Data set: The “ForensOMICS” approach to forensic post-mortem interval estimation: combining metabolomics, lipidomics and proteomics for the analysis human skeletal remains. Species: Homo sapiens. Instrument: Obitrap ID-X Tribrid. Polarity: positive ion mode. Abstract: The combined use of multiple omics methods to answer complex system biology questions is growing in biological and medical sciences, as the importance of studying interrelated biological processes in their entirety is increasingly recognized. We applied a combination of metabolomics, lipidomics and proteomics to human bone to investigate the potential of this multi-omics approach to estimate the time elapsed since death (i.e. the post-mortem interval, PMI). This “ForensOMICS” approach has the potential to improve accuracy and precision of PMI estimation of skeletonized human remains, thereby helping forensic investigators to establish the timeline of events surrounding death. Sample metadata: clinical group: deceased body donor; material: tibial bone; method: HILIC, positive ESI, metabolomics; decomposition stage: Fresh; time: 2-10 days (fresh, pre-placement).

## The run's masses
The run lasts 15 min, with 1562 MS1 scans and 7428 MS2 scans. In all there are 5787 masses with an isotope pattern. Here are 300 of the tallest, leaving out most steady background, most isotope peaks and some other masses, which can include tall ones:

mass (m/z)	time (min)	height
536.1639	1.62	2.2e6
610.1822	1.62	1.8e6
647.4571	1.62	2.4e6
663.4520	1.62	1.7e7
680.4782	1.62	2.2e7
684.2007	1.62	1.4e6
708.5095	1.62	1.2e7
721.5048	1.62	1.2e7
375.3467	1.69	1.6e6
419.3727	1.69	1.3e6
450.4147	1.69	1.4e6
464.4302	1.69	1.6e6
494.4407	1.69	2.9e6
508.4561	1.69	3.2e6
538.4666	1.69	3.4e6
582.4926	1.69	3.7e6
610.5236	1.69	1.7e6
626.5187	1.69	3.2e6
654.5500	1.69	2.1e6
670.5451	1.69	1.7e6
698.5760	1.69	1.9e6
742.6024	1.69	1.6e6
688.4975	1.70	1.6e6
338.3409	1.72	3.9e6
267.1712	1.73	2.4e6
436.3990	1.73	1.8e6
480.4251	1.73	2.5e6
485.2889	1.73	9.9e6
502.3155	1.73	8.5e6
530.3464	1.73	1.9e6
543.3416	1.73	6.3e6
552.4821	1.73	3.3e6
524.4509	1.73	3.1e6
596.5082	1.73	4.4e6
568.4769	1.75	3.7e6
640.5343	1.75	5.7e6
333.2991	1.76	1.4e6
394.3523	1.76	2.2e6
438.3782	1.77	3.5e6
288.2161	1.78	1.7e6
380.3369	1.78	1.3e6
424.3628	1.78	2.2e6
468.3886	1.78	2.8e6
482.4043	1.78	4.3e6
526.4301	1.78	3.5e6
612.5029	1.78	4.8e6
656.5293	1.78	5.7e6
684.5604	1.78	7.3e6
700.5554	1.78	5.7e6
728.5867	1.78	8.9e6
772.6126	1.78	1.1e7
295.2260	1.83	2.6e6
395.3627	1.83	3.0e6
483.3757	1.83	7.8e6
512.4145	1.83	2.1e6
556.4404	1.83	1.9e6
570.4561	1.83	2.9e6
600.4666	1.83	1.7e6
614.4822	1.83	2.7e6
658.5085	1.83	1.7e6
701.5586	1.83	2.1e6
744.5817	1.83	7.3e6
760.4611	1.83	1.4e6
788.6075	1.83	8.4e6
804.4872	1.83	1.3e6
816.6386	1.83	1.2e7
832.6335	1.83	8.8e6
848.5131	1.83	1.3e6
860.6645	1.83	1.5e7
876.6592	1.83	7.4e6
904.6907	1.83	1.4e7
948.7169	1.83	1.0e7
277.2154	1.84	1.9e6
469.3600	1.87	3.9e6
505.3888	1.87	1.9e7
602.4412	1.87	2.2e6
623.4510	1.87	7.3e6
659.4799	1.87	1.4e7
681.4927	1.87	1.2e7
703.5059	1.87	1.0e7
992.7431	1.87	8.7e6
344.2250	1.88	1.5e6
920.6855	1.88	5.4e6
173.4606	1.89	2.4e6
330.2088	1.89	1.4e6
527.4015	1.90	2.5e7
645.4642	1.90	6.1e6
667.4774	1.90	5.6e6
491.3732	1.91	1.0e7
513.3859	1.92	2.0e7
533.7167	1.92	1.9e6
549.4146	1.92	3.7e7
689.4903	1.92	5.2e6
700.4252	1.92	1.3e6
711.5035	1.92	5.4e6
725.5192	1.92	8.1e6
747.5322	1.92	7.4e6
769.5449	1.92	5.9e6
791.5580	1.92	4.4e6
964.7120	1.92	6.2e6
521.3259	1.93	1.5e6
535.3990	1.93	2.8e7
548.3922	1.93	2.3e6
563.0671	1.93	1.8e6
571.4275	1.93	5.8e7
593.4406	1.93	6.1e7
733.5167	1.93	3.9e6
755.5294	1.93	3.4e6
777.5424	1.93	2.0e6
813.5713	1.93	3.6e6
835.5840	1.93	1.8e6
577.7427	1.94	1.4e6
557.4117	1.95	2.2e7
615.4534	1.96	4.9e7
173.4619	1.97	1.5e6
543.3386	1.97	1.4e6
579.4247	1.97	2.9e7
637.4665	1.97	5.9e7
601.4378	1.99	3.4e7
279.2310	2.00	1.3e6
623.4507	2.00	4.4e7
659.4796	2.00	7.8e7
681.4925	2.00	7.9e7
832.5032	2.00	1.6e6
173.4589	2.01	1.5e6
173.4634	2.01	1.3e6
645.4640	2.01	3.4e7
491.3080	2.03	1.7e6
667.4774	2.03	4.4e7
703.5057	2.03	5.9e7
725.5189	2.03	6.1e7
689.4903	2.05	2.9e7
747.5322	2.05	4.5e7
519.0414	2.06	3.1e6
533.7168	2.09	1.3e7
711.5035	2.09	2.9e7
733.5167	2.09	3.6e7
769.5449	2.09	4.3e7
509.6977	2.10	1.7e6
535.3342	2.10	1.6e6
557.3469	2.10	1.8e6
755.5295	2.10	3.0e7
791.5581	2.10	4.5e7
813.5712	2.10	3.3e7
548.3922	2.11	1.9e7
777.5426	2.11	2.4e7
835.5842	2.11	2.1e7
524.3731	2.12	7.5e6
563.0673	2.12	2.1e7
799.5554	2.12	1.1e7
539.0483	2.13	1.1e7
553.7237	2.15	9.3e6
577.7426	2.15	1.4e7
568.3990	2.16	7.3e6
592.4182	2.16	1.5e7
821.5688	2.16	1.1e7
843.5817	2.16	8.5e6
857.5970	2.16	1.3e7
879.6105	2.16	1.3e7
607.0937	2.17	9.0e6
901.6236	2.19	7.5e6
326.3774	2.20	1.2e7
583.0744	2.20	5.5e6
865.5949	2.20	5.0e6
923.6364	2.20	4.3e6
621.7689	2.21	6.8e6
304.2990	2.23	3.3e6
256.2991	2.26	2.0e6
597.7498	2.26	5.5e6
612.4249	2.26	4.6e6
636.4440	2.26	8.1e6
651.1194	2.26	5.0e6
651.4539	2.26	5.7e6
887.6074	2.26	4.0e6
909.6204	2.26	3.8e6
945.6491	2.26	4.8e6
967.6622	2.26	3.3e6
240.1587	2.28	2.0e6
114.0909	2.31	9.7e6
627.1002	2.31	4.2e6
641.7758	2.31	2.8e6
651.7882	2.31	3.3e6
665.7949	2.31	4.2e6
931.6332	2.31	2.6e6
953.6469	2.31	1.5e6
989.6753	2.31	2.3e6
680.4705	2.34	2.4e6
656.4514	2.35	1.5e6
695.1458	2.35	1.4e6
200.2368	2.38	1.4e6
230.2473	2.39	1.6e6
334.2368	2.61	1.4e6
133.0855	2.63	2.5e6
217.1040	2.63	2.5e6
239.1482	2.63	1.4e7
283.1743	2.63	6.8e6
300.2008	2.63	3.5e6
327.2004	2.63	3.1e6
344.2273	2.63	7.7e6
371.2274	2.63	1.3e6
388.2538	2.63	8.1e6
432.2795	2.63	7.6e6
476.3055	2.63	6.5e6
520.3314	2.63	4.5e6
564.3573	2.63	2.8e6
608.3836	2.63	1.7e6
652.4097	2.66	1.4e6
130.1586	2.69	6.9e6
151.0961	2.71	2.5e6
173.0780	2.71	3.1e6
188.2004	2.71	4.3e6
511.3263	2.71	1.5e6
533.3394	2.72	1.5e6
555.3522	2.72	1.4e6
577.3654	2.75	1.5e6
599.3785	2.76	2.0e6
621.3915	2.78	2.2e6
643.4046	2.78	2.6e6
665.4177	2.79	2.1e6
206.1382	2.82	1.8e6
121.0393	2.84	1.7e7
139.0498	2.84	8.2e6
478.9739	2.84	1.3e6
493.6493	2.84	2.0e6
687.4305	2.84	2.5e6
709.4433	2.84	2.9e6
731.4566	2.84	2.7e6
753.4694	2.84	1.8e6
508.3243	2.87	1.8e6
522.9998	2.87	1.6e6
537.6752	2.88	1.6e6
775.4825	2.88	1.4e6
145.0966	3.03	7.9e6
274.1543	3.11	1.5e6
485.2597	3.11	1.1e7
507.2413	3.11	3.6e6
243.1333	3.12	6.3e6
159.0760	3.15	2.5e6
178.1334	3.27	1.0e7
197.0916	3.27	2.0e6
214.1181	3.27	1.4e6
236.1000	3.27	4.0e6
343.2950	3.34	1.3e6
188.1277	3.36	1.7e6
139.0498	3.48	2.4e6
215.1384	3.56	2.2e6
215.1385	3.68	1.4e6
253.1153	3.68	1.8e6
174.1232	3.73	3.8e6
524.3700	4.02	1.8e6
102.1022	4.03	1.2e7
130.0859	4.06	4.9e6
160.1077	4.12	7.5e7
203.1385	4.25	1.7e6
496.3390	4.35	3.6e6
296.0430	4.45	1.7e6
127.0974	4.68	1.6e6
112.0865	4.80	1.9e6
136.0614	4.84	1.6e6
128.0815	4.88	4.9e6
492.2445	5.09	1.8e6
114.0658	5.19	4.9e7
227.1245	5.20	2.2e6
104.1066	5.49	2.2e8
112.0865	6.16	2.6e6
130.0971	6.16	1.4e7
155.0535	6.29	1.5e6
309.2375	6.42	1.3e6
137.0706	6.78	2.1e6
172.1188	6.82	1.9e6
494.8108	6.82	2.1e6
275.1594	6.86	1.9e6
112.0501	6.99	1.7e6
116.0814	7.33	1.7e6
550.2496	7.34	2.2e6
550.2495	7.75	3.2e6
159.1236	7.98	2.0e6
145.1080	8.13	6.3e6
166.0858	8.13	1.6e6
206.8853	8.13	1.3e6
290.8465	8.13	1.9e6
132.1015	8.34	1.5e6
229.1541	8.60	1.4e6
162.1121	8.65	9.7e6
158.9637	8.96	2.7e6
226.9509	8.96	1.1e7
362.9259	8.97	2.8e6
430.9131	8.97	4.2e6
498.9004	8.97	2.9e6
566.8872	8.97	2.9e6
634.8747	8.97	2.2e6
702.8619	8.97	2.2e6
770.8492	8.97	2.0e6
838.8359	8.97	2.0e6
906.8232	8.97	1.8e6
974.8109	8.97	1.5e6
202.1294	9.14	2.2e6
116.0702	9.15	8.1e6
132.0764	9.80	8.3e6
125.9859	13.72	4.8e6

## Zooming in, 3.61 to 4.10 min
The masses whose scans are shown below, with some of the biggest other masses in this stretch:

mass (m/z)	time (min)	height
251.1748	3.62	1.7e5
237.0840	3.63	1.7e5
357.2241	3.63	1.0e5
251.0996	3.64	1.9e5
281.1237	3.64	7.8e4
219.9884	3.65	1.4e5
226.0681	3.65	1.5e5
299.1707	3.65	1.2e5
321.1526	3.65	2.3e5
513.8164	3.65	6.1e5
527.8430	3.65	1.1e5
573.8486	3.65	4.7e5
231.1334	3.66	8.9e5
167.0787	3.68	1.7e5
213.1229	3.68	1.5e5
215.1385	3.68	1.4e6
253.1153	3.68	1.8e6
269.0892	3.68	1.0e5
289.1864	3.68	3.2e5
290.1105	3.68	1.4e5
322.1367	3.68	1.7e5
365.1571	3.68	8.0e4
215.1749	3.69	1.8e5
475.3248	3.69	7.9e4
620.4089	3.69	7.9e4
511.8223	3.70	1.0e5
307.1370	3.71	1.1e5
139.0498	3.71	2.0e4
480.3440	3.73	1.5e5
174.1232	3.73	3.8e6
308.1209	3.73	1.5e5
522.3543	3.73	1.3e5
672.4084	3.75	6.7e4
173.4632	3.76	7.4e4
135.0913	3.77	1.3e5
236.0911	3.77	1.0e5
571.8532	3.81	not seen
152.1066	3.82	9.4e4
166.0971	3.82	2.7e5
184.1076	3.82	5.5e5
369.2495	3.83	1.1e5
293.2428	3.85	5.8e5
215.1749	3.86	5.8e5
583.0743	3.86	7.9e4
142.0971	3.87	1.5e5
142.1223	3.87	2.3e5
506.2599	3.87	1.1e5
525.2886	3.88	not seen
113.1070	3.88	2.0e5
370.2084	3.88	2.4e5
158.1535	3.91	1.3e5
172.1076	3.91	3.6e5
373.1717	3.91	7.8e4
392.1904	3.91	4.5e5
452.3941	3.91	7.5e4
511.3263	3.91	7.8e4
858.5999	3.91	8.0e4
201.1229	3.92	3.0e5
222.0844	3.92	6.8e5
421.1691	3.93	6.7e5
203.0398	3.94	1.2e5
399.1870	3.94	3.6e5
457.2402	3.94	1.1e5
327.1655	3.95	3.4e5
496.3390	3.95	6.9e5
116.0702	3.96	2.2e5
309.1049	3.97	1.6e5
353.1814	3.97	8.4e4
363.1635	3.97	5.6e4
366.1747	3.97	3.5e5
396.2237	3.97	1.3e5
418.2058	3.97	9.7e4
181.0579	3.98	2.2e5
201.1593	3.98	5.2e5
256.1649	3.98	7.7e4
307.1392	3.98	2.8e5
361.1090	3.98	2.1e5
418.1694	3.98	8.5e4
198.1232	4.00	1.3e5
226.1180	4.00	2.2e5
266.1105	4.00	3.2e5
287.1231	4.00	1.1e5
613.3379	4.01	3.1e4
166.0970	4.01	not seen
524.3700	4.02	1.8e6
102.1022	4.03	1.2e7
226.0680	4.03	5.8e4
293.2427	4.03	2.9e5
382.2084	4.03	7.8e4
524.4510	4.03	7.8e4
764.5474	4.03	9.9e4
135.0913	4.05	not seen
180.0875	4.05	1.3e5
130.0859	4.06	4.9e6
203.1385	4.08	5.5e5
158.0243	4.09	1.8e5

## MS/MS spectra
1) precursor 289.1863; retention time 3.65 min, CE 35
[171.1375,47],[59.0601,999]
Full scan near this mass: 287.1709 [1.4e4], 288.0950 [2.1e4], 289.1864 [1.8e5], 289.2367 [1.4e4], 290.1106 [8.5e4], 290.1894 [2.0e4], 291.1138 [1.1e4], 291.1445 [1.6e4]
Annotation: Ion formula probably C12H25N4O4+.
Peak assignments: 59.0601: C2H7N2+; 171.1375: C10H19O2+

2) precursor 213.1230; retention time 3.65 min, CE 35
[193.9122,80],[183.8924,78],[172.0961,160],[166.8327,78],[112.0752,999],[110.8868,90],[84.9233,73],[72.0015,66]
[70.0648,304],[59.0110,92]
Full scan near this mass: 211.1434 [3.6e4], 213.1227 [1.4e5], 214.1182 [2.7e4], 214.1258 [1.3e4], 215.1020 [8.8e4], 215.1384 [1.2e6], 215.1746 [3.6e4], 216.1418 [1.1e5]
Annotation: The ion is C10H17N2O3+. This scan alone may not settle the call.
Peak assignments: 70.0648: C4H8N+; 112.0752: C6H10NO+; 172.0961: C8H14NO3+ loss of C2H3N

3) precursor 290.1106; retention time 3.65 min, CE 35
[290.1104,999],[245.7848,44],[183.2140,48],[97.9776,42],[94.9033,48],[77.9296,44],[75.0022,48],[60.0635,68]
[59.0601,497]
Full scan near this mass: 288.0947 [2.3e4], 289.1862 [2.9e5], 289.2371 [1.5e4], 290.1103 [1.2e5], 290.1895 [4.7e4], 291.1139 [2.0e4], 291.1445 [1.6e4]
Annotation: Likely formula C12H17N3O4 ([M+Na]+, ion C12H17N3NaO4+). Another ion of the same compound would help confirm this.
Peak assignments: 59.0601: C2H7N2+; 290.1104: precursor

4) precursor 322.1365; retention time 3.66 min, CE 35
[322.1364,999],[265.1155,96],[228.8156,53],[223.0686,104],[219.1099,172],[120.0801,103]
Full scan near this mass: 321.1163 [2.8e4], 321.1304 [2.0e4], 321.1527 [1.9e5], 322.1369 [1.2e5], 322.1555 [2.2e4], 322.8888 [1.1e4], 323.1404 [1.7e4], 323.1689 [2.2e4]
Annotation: Likely formula C13H21N3O5 ([M+Na]+, ion C13H21N3NaO5+).
Peak assignments: 120.0801: C8H10N+; 219.1099: C10H16N2NaO2+; 223.0686: C8H12N2NaO4+ loss of C5H9NO; 265.1155: C11H18N2NaO4+ loss of C2H3NO; 322.1364: precursor

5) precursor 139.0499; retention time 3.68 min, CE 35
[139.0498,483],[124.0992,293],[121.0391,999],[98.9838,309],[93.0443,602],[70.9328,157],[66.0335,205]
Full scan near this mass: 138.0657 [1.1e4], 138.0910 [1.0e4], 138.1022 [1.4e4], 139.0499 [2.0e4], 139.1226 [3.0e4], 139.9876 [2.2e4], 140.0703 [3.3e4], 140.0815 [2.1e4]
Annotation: [M+H]+ of C6H6N2O2, probably Urocanic acid, O=C(O)C=Cc1cnc[nH]1. Class: Azoles. The spectrum may be mixed.
Chance of each structure for C6H6N2O2 [M+H]+: Urocanic acid, O=C(O)C=Cc1cnc[nH]1 (0.83); other (0.17)
Peak assignments: 66.0335: C4H4N+ loss of C2H3NO2; 93.0443: C5H5N2+ loss of CH2O2; 121.0391: C6H5N2O+ loss of H2O; 139.0498: precursor

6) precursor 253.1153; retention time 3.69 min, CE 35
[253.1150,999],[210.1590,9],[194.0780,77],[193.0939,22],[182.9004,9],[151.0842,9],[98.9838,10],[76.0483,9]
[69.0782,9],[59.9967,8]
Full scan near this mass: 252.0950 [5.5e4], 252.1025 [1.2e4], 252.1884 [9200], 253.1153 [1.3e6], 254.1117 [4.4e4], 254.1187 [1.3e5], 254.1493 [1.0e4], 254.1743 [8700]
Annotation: Likely formula C10H18N2O4 ([M+Na]+, ion C10H18N2NaO4+).
Chance of each structure for C10H18N2O4 [M+Na]+: N,N'-Diacetyl-lysine, CC(=O)NCCCCC(NC(C)=O)C(=O)O (0.12); other (0.88)
Peak assignments: 151.0842: C6H12N2NaO+; 193.0939: C8H14N2NaO2+ loss of C2H4O2; 194.0780: C8H13NNaO3+ loss of C2H5NO; 253.1150: precursor

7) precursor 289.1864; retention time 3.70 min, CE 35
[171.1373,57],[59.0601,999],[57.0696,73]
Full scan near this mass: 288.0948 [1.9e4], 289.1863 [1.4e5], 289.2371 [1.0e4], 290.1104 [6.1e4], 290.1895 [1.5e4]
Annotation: Ion formula probably C12H25N4O4+.
Peak assignments: 57.0696: C4H9+; 59.0601: C2H7N2+; 171.1373: C10H19O2+

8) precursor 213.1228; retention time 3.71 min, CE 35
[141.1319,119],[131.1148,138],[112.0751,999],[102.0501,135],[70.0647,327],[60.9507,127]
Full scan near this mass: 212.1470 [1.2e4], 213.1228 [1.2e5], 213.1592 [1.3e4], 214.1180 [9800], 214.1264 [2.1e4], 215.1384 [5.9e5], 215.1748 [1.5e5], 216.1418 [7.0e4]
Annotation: Ion formula probably C10H17N2O3+.
Peak assignments: 70.0647: C4H8N+; 112.0751: C6H10NO+

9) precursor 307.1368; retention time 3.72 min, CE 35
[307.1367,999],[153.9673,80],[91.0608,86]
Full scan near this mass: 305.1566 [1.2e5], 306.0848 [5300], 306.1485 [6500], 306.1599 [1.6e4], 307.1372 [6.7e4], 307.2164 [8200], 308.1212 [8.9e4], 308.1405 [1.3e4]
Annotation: Likely formula C12H20N4O4 ([M+Na]+, ion C12H20N4NaO4+). Class: Carboxylic acids and derivatives. Another ion of the same compound would help confirm this.

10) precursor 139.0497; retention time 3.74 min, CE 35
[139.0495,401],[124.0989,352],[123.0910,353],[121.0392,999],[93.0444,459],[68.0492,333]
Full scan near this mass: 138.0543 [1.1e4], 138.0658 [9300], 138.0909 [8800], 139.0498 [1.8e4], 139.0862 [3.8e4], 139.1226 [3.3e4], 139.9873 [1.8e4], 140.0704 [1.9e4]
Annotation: Likely formula C6H6N2O2 ([M+H]+, ion C6H7N2O2+). The spectrum may be mixed.
Chance of each structure for C6H6N2O2 [M+H]+: Urocanic acid, O=C(O)C=Cc1cnc[nH]1 (0.48); 2-aminonicotinic acid, Nc1ncccc1C(=O)O (0.07); 4-aminonicotinic acid, Nc1ccncc1C(=O)O (0.04); other (0.41)
Peak assignments: 68.0492: C4H6N+ loss of C2HNO2; 93.0444: C5H5N2+ loss of CH2O2; 121.0392: C6H5N2O+ loss of H2O; 139.0495: precursor

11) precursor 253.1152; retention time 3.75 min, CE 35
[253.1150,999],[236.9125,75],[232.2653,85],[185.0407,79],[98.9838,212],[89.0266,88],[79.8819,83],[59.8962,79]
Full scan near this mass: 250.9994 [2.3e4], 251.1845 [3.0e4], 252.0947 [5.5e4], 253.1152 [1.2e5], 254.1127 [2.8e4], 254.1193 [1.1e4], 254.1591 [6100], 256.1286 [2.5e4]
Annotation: The ion is C10H18N2NaO4+. This scan alone may not settle the call.

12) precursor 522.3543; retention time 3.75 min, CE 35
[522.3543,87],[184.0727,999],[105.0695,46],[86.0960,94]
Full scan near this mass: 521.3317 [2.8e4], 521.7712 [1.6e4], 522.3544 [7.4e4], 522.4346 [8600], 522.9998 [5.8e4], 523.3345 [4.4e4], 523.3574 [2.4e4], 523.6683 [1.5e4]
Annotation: The ion is C26H53NO7P+. Class: Glycerophospholipids.
Peak assignments: 86.0960: C5H12N+; 105.0695: C8H9+; 184.0727: C5H15NO4P+; 522.3543: precursor

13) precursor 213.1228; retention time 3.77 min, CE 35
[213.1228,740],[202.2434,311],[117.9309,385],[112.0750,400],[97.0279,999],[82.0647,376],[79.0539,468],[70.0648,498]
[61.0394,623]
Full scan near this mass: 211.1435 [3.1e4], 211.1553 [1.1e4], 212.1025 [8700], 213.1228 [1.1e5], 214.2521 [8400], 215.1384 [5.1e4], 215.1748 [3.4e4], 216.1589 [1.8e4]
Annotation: [M+H]+ of C10H16N2O3, probably Butabarbital, CCC(C)C1(CC)C(=O)N=C(O)NC1=O.
Chance of each structure for C10H16N2O3 [M+H]+: Butabarbital, CCC(C)C1(CC)C(=O)N=C(O)NC1=O (0.79); Butobarbital, CCCCC1(CC)C(=O)NC(=O)NC1=O (0.08); 5-ethyl-5-(2-methylpropyl)-1,3-diazinane-2,4,6-trione, CCC1(CC(C)C)C(=O)NC(=O)NC1=O (0.03); other (0.10)
Peak assignments: 70.0648: C4H8N+; 79.0539: C6H7+; 82.0647: C5H8N+; 97.0279: C5H5O2+; 112.0750: C6H10NO+; 213.1228: precursor

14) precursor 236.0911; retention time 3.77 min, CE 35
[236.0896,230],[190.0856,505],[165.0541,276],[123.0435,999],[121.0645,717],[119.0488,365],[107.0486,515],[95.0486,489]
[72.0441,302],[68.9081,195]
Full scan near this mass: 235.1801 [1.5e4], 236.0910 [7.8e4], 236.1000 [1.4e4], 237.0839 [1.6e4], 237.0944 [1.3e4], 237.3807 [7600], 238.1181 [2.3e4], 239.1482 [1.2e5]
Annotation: Ion formula probably C12H14NO4+. Class: Carboxylic acids and derivatives.
Chance of each structure for C12H13NO4 [M+H]+: O=CC=CNC(Cc1ccc(O)cc1)C(=O)O (in silico) (0.13); 3-(4-hydroxyphenyl)-2-(prop-2-enoylamino)propanoic acid, C=CC(=O)NC(Cc1ccc(O)cc1)C(=O)O (0.07); other (0.80)
Peak assignments: 72.0441: C3H6NO+; 95.0486: C6H7O+; 107.0486: C7H7O+; 119.0488: C8H7O+; 121.0645: C8H9O+; 123.0435: C7H7O2+; 165.0541: C9H9O3+ loss of C3H5NO; 190.0856: C11H12NO2+ loss of CH2O2; 236.0896: precursor

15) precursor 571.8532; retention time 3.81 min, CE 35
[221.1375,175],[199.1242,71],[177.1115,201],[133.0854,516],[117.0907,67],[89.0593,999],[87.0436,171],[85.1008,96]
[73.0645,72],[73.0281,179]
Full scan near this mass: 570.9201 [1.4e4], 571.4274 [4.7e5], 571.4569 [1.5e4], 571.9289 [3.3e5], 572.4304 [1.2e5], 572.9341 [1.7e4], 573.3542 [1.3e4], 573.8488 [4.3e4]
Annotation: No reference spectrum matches. No confident formula.

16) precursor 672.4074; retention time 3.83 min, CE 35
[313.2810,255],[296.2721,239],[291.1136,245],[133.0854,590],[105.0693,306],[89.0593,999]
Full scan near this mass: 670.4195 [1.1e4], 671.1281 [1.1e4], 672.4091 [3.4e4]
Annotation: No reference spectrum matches. No confident formula.

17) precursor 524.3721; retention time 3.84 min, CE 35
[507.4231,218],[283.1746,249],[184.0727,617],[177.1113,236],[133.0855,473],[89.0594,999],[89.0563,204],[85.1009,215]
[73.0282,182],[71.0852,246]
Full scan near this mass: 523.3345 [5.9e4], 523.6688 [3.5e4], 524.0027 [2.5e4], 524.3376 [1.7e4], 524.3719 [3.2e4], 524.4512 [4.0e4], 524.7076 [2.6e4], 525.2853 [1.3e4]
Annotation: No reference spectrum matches. No confident formula. The spectrum may be mixed.

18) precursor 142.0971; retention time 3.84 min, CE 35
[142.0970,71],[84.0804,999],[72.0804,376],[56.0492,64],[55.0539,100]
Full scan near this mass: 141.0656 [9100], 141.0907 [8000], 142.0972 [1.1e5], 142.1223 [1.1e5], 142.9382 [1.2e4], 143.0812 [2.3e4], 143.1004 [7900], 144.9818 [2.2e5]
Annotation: Likely formula C6H11N3O ([M+H]+, ion C6H12N3O+). The spectrum may be mixed.
Chance of each structure for C6H11N3O [M+H]+: 2-amino-4-propan-2-yl-1,4-dihydroimidazol-5-one, CC(C)C1N=C(N)NC1=O (0.04); 2-amino-4-propyl-1,4-dihydroimidazol-5-one, CCCC1N=C(N)NC1=O (0.03); 4-amino-5-ethyl-5-methyl-1H-imidazol-2-one, CCC1(C)NC(=O)N=C1N (0.03); 2-amino-4-ethyl-4-methyl-1H-imidazol-5-one, CCC1(C)N=C(N)NC1=O (0.03); other (0.87)
Peak assignments: 55.0539: C4H7+ loss of C2H5N3O; 56.0492: C3H6N+ loss of C3H6N2O; 72.0804: C4H10N+ loss of C2H2N2O; 84.0804: C5H10N+ loss of CH2N2O; 142.0970: precursor

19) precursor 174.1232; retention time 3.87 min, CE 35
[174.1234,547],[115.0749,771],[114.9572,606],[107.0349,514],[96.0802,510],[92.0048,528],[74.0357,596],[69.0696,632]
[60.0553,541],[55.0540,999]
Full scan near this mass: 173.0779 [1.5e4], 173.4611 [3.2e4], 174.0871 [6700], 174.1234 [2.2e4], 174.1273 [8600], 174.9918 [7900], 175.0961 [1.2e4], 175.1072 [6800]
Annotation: Ion formula probably C7H16N3O2+.
Peak assignments: 55.0540: C4H7+; 69.0696: C5H9+; 96.0802: C6H10N+ loss of CH6N2O2; 115.0749: C6H11O2+ loss of CH5N3; 174.1234: precursor

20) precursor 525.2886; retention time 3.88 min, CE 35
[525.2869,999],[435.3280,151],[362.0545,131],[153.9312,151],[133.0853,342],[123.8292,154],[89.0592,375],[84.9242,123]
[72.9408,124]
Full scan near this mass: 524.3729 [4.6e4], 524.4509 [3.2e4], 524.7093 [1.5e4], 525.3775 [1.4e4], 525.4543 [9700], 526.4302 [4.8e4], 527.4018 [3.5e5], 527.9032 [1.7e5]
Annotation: Ion formula probably C24H45O12+.

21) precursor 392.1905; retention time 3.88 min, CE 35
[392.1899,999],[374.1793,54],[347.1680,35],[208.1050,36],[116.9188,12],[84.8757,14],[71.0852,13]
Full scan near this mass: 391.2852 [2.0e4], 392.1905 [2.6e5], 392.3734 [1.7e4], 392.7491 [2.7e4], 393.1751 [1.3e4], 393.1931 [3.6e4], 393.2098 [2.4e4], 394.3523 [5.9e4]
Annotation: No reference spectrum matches. No confident formula. Neutral losses: H2O to 374.1793, CH3NO to 347.1680.

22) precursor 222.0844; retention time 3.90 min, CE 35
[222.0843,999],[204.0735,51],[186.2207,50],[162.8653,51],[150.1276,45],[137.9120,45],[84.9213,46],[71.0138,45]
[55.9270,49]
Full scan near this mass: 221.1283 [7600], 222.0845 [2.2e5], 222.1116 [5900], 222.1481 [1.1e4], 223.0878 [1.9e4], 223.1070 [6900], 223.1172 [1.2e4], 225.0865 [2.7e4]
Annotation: The ion is C8H13N3NaO3+. Another ion of the same compound would help confirm this.

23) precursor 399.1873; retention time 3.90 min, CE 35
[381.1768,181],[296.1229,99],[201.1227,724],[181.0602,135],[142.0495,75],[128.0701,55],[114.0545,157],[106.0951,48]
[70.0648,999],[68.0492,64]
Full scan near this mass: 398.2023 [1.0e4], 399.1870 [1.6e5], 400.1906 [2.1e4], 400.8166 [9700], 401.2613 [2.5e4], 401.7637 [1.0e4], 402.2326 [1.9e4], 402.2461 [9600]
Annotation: Likely formula C17H26N4O7 ([M+H]+, ion C17H27N4O7+). Class: Polypeptides. This scan alone may not settle the call.
Peak assignments: 68.0492: C4H6N+; 70.0648: C4H8N+; 114.0545: C5H8NO2+; 128.0701: C6H10NO2+; 142.0495: C6H8NO3+; 181.0602: C8H9N2O3+; 201.1227: C9H17N2O3+; 296.1229: C13H18N3O5+

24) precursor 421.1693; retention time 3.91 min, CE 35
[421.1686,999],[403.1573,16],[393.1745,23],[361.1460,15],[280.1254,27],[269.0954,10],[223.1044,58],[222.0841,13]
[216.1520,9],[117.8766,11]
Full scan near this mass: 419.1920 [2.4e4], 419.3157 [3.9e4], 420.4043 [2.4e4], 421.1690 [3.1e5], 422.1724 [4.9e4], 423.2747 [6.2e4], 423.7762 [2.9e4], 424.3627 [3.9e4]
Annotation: Elutes with scan 23, and the two masses fit one molecule, C17H26N4O7, as [M+H]+ there and [M+Na]+ here. From this scan alone: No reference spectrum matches. Tentative formulas, best first: C18H30N4NaO2S2+, score 0.14. Neutral losses: H2O to 403.1573, CO to 393.1745.

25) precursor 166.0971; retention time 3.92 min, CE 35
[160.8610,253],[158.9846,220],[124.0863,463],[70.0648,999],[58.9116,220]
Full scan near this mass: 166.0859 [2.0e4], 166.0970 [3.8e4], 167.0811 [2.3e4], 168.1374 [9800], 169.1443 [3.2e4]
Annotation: Likely formula C8H11N3O ([M+H]+, ion C8H12N3O+).
Peak assignments: 70.0648: C4H8N+ loss of C4H4N2O; 124.0863: C6H10N3+ loss of C2H2O

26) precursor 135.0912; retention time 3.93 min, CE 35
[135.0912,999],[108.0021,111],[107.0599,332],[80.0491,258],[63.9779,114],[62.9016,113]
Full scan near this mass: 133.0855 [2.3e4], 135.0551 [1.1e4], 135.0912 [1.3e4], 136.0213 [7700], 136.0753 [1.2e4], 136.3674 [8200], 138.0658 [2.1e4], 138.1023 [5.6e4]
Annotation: Likely formula C8H10N2 ([M+H]+, ion C8H11N2+).
Chance of each structure for C8H10N2 [M+H]+: 6,7-Dihydro-5-methyl-5H-cyclopenta[b]pyrazine, CC1CCc2nccnc21 (0.34); other (0.66)
Peak assignments: 80.0491: C5H6N+ loss of C3H5N; 107.0599: C6H7N2+ loss of C2H4; 135.0912: precursor

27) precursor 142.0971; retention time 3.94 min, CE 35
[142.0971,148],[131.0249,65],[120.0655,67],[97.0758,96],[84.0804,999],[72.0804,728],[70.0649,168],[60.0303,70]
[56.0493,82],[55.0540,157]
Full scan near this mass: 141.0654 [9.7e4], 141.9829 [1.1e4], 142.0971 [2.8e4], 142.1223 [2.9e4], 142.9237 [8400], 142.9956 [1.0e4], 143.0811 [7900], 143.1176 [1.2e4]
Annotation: Likely formula C6H11N3O ([M+H]+, ion C6H12N3O+). The spectrum may be mixed.
Chance of each structure for C6H11N3O [M+H]+: 2-amino-4-propan-2-yl-1,4-dihydroimidazol-5-one, CC(C)C1N=C(N)NC1=O (0.04); 2-amino-4-propyl-1,4-dihydroimidazol-5-one, CCCC1N=C(N)NC1=O (0.03); 4-amino-5-ethyl-5-methyl-1H-imidazol-2-one, CCC1(C)NC(=O)N=C1N (0.03); 2-amino-4-ethyl-4-methyl-1H-imidazol-5-one, CCC1(C)N=C(N)NC1=O (0.03); other (0.87)
Peak assignments: 55.0540: C4H7+ loss of C2H5N3O; 56.0493: C3H6N+ loss of C3H6N2O; 70.0649: C4H8N+ loss of C2H4N2O; 72.0804: C4H10N+ loss of C2H2N2O; 84.0804: C5H10N+ loss of CH2N2O; 97.0758: C5H9N2+ loss of CH3NO; 142.0971: precursor

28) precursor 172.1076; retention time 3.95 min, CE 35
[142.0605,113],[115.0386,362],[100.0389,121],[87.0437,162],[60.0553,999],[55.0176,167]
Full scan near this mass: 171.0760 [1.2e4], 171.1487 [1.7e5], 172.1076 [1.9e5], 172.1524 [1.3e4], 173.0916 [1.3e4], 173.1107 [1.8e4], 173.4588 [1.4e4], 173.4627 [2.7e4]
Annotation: Likely formula C7H13N3O2 ([M+H]+, ion C7H14N3O2+).
Peak assignments: 55.0176: C3H3O+; 87.0437: C4H7O2+ loss of C3H7N3; 100.0389: C4H6NO2+ loss of C3H8N2; 142.0605: C5H8N3O2+ loss of C2H6

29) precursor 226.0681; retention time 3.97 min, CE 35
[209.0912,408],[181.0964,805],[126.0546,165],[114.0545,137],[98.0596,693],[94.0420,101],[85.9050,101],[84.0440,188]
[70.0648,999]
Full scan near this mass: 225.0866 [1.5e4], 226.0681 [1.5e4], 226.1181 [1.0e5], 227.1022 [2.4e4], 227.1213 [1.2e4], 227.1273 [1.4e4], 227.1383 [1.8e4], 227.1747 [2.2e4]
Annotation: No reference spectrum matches. No confident formula. The spectrum may be mixed.

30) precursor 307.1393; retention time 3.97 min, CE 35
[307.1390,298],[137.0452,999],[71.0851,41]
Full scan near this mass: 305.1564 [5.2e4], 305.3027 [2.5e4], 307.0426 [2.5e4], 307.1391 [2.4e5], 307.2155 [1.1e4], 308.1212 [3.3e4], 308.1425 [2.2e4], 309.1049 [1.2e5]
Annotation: Likely formula C14H18N4O4 ([M+H]+, ion C14H19N4O4+).
Peak assignments: 71.0851: C5H11+; 137.0452: C5H5N4O+; 307.1390: precursor

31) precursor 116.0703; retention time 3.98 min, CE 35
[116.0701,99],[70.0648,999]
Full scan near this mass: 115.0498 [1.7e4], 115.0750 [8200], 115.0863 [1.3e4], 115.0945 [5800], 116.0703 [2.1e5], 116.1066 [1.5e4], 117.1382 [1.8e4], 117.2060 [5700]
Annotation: Likely formula C5H9NO2 ([M+H]+, ion C5H10NO2+). Class: Carboxylic acids and derivatives.
Chance of each structure for C5H9NO2 [M+H]+: Proline, O=C(O)C1CCCN1 (0.36); Allylglycine, C=CCC(N)C(=O)O (0.04); 3-amino-4,4-dimethyloxetan-2-one, CC1(C)OC(=O)C1N (0.03); other (0.57)
Peak assignments: 70.0648: C4H8N+ loss of CH2O2; 116.0701: precursor

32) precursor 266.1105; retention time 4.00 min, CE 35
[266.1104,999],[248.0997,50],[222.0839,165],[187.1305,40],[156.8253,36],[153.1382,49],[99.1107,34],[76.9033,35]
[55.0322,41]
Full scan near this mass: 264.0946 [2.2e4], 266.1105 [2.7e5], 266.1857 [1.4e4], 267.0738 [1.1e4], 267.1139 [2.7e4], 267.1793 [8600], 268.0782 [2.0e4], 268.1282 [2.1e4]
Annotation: The ion is C10H17N3NaO4+. Another ion of the same compound would help confirm this.
Peak assignments: 153.1382: C9H17N2+; 222.0839: C8H13N3NaO3+ loss of C2H4O; 248.0997: C10H15N3NaO3+ loss of H2O; 266.1104: precursor

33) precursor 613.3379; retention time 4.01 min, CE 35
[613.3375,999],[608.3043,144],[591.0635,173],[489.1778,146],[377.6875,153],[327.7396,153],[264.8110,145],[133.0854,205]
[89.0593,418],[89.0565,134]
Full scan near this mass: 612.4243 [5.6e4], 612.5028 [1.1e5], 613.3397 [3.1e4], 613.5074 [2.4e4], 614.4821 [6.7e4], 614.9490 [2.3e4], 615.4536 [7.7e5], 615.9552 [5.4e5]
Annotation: Ion formula probably C26H54NaO14+. This scan alone may not settle the call.

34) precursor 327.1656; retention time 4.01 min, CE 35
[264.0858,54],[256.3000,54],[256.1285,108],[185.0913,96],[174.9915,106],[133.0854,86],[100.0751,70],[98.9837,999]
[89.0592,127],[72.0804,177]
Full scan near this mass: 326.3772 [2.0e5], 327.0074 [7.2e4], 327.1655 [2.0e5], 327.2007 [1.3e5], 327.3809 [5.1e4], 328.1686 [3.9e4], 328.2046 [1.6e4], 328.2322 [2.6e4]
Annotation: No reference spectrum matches. No confident formula. The spectrum may be mixed.

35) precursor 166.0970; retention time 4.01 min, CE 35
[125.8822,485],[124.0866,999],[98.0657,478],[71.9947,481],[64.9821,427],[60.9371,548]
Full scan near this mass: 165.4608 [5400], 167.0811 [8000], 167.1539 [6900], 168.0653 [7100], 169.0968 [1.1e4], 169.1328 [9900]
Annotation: Ion formula probably C8H12N3O+. Much of the strong signal is not assigned to this ion.

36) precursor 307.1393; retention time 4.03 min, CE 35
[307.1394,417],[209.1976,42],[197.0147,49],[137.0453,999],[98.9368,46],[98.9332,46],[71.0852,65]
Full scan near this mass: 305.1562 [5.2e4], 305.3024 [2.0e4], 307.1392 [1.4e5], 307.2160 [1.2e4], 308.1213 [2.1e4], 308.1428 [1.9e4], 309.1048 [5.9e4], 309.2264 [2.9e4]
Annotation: Ion formula probably C14H19N4O4+. This scan alone may not settle the call.
Peak assignments: 71.0852: C5H11+; 137.0453: C5H5N4O+; 307.1394: precursor

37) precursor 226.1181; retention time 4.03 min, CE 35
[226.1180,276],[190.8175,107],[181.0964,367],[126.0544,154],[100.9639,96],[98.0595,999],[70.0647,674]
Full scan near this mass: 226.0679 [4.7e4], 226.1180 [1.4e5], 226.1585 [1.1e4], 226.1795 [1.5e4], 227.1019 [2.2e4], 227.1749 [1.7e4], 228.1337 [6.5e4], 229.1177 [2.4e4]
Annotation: Likely formula C10H15N3O3 ([M+H]+, ion C10H16N3O3+). Class: Carboxylic acids and derivatives.
Peak assignments: 70.0647: C4H8N+; 98.0595: C5H8NO+; 126.0544: C6H8NO2+; 181.0964: C9H13N2O2+ loss of CH3NO; 226.1180: precursor

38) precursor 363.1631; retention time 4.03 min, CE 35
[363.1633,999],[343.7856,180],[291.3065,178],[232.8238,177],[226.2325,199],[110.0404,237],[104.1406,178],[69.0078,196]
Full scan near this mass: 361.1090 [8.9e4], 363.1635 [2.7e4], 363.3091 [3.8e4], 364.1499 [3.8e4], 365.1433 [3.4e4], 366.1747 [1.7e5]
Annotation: Ion formula probably C15H24N4NaO5+. Another ion of the same compound would help confirm this. The spectrum may be mixed.

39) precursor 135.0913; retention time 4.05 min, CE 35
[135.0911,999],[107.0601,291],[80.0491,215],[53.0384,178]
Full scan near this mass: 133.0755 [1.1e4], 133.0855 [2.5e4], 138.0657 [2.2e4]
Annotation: Likely formula C8H10N2 ([M+H]+, ion C8H11N2+).
Chance of each structure for C8H10N2 [M+H]+: 6,7-Dihydro-5-methyl-5H-cyclopenta[b]pyrazine, CC1CCc2nccnc21 (0.11); other (0.89)
Peak assignments: 53.0384: C4H5+ loss of C4H6N2; 80.0491: C5H6N+ loss of C3H5N; 107.0601: C6H7N2+ loss of C2H4; 135.0911: precursor

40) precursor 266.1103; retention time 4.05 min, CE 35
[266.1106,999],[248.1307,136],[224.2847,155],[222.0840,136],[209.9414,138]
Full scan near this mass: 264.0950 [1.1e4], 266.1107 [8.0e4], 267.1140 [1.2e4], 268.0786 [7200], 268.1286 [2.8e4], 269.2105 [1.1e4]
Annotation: The ion is C10H17N3NaO4+. Another ion of the same compound would help confirm this.

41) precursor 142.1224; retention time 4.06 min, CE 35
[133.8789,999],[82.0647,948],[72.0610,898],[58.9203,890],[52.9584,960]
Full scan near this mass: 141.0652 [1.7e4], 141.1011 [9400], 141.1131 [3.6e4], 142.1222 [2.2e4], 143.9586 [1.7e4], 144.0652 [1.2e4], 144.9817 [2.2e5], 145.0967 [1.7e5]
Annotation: Ion formula probably C8H16NO+. Much of the strong signal is not assigned to this ion.

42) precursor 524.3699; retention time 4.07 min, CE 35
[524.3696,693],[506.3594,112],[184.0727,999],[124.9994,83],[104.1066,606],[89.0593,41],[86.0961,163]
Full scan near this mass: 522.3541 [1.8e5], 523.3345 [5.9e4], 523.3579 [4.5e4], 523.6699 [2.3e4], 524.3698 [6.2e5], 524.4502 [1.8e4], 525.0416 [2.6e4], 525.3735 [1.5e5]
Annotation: lysophosphatidylcholine; LPC 18:0; C26H54NO7P; [M+H]+.
Peak assignments: 86.0961: C5H12N+; 104.1066: C5H14NO+; 124.9994: C2H6O4P+; 184.0727: C5H15NO4P+; 506.3594: C26H53NO6P+ loss of H2O; 524.3696: precursor

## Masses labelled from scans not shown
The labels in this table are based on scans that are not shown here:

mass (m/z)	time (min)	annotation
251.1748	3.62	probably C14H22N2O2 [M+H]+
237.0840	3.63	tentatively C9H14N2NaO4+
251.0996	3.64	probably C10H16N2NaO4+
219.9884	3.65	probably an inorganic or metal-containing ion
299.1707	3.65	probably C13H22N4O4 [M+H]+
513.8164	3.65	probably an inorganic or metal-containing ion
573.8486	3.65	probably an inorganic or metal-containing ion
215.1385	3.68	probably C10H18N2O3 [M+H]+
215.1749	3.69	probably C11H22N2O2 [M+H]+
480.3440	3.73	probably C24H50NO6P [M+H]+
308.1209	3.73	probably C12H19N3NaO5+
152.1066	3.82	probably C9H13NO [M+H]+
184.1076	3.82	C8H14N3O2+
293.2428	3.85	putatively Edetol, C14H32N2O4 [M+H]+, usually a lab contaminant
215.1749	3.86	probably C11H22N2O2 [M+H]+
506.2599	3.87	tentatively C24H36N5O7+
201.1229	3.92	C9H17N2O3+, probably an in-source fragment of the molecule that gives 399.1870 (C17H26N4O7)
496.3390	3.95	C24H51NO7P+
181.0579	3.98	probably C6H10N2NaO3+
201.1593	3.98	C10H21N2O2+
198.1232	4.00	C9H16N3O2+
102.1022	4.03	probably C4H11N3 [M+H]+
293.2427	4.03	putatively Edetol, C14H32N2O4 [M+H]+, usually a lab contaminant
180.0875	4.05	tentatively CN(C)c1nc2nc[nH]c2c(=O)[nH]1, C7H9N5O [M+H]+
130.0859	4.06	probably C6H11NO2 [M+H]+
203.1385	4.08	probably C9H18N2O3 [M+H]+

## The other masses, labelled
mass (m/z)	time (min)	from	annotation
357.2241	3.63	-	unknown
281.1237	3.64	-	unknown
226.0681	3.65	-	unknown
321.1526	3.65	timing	probably [M+Na]+ of the molecule that gives 299.1707 (C13H22N4O4)
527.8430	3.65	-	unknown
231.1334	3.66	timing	probably [M+H]+ of the molecule that gives 253.1153 (C10H18N2O4)
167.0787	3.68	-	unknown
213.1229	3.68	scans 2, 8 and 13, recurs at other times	likely Butabarbital, C10H16N2O3 [M+H]+ (perhaps background, or a peak's tail)
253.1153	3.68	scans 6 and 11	probably C10H18N2O4 [M+Na]+
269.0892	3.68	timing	probably [M+K]+ of the molecule that gives 253.1153 (C10H18N2O4)
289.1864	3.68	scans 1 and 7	tentatively C12H25N4O4+
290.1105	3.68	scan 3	probably C12H17N3O4 [M+Na]+
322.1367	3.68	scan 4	probably C13H21N3O5 [M+Na]+
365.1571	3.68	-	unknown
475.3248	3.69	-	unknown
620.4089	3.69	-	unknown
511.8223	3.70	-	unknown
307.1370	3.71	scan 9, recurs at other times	probably C12H20N4O4 [M+Na]+ (perhaps background, or a peak's tail)
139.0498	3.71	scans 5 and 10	likely Urocanic acid, C6H6N2O2 [M+H]+ (the spectrum may be mixed)
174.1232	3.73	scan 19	tentatively C7H16N3O2+
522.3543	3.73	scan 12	C26H53NO7P+
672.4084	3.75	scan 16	unknown
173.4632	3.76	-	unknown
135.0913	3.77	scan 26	probably C8H10N2 [M+H]+
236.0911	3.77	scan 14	tentatively C12H14NO4+
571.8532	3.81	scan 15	unknown
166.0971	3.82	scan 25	probably C8H11N3O [M+H]+
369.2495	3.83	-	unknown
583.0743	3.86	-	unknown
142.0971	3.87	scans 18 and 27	probably C6H11N3O [M+H]+ (the spectrum may be mixed)
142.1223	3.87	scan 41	tentatively C8H16NO+ (the spectrum may be mixed)
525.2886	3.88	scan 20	tentatively C24H45O12+ (not in the survey scan, so doubtful)
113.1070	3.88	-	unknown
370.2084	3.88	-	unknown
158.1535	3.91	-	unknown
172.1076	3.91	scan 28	probably C7H13N3O2 [M+H]+
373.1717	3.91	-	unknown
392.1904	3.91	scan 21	unknown
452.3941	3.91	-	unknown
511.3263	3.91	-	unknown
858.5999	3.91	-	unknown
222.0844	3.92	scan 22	probably C8H13N3NaO3+
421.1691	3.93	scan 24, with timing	probably [M+Na]+ of the molecule that gives 399.1870 (C17H26N4O7)
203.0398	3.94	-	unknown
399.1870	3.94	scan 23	probably C17H26N4O7 [M+H]+
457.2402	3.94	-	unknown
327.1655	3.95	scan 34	unknown
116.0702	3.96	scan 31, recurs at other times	probably C5H9NO2 [M+H]+ (perhaps background, or a peak's tail)
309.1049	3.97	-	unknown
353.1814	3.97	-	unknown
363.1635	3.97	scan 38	tentatively C15H24N4NaO5+ (the spectrum may be mixed)
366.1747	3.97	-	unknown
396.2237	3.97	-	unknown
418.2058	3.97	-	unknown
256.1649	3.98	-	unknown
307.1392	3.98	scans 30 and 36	probably C14H18N4O4 [M+H]+
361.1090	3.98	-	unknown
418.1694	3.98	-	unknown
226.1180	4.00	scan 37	probably C10H15N3O3 [M+H]+
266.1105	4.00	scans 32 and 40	probably C10H17N3NaO4+
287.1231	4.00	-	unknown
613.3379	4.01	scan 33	tentatively C26H54NaO14+
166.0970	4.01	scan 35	tentatively C8H12N3O+ (the spectrum may be mixed) (not in the survey scan, so doubtful)
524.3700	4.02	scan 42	LPC 18:0, C26H54NO7P [M+H]+
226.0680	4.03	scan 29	unknown
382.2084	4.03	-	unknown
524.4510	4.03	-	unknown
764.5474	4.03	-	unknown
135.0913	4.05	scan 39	probably C8H10N2 [M+H]+ (not in the survey scan, so doubtful)
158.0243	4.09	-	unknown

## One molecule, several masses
- At 3.65 min, 2 masses probably come from one molecule, C13H22N4O4: 299.1707 [M+H]+ and 321.1526 [M+Na]+.
- At 3.68 min, 3 masses probably come from one molecule, C10H18N2O4: 253.1153 [M+Na]+, 231.1334 [M+H]+ and 269.0892 [M+K]+.
- At 3.94 min, 3 masses probably come from one molecule, C17H26N4O7: 399.1870 [M+H]+, 421.1691 [M+Na]+ and 201.1229 fragment.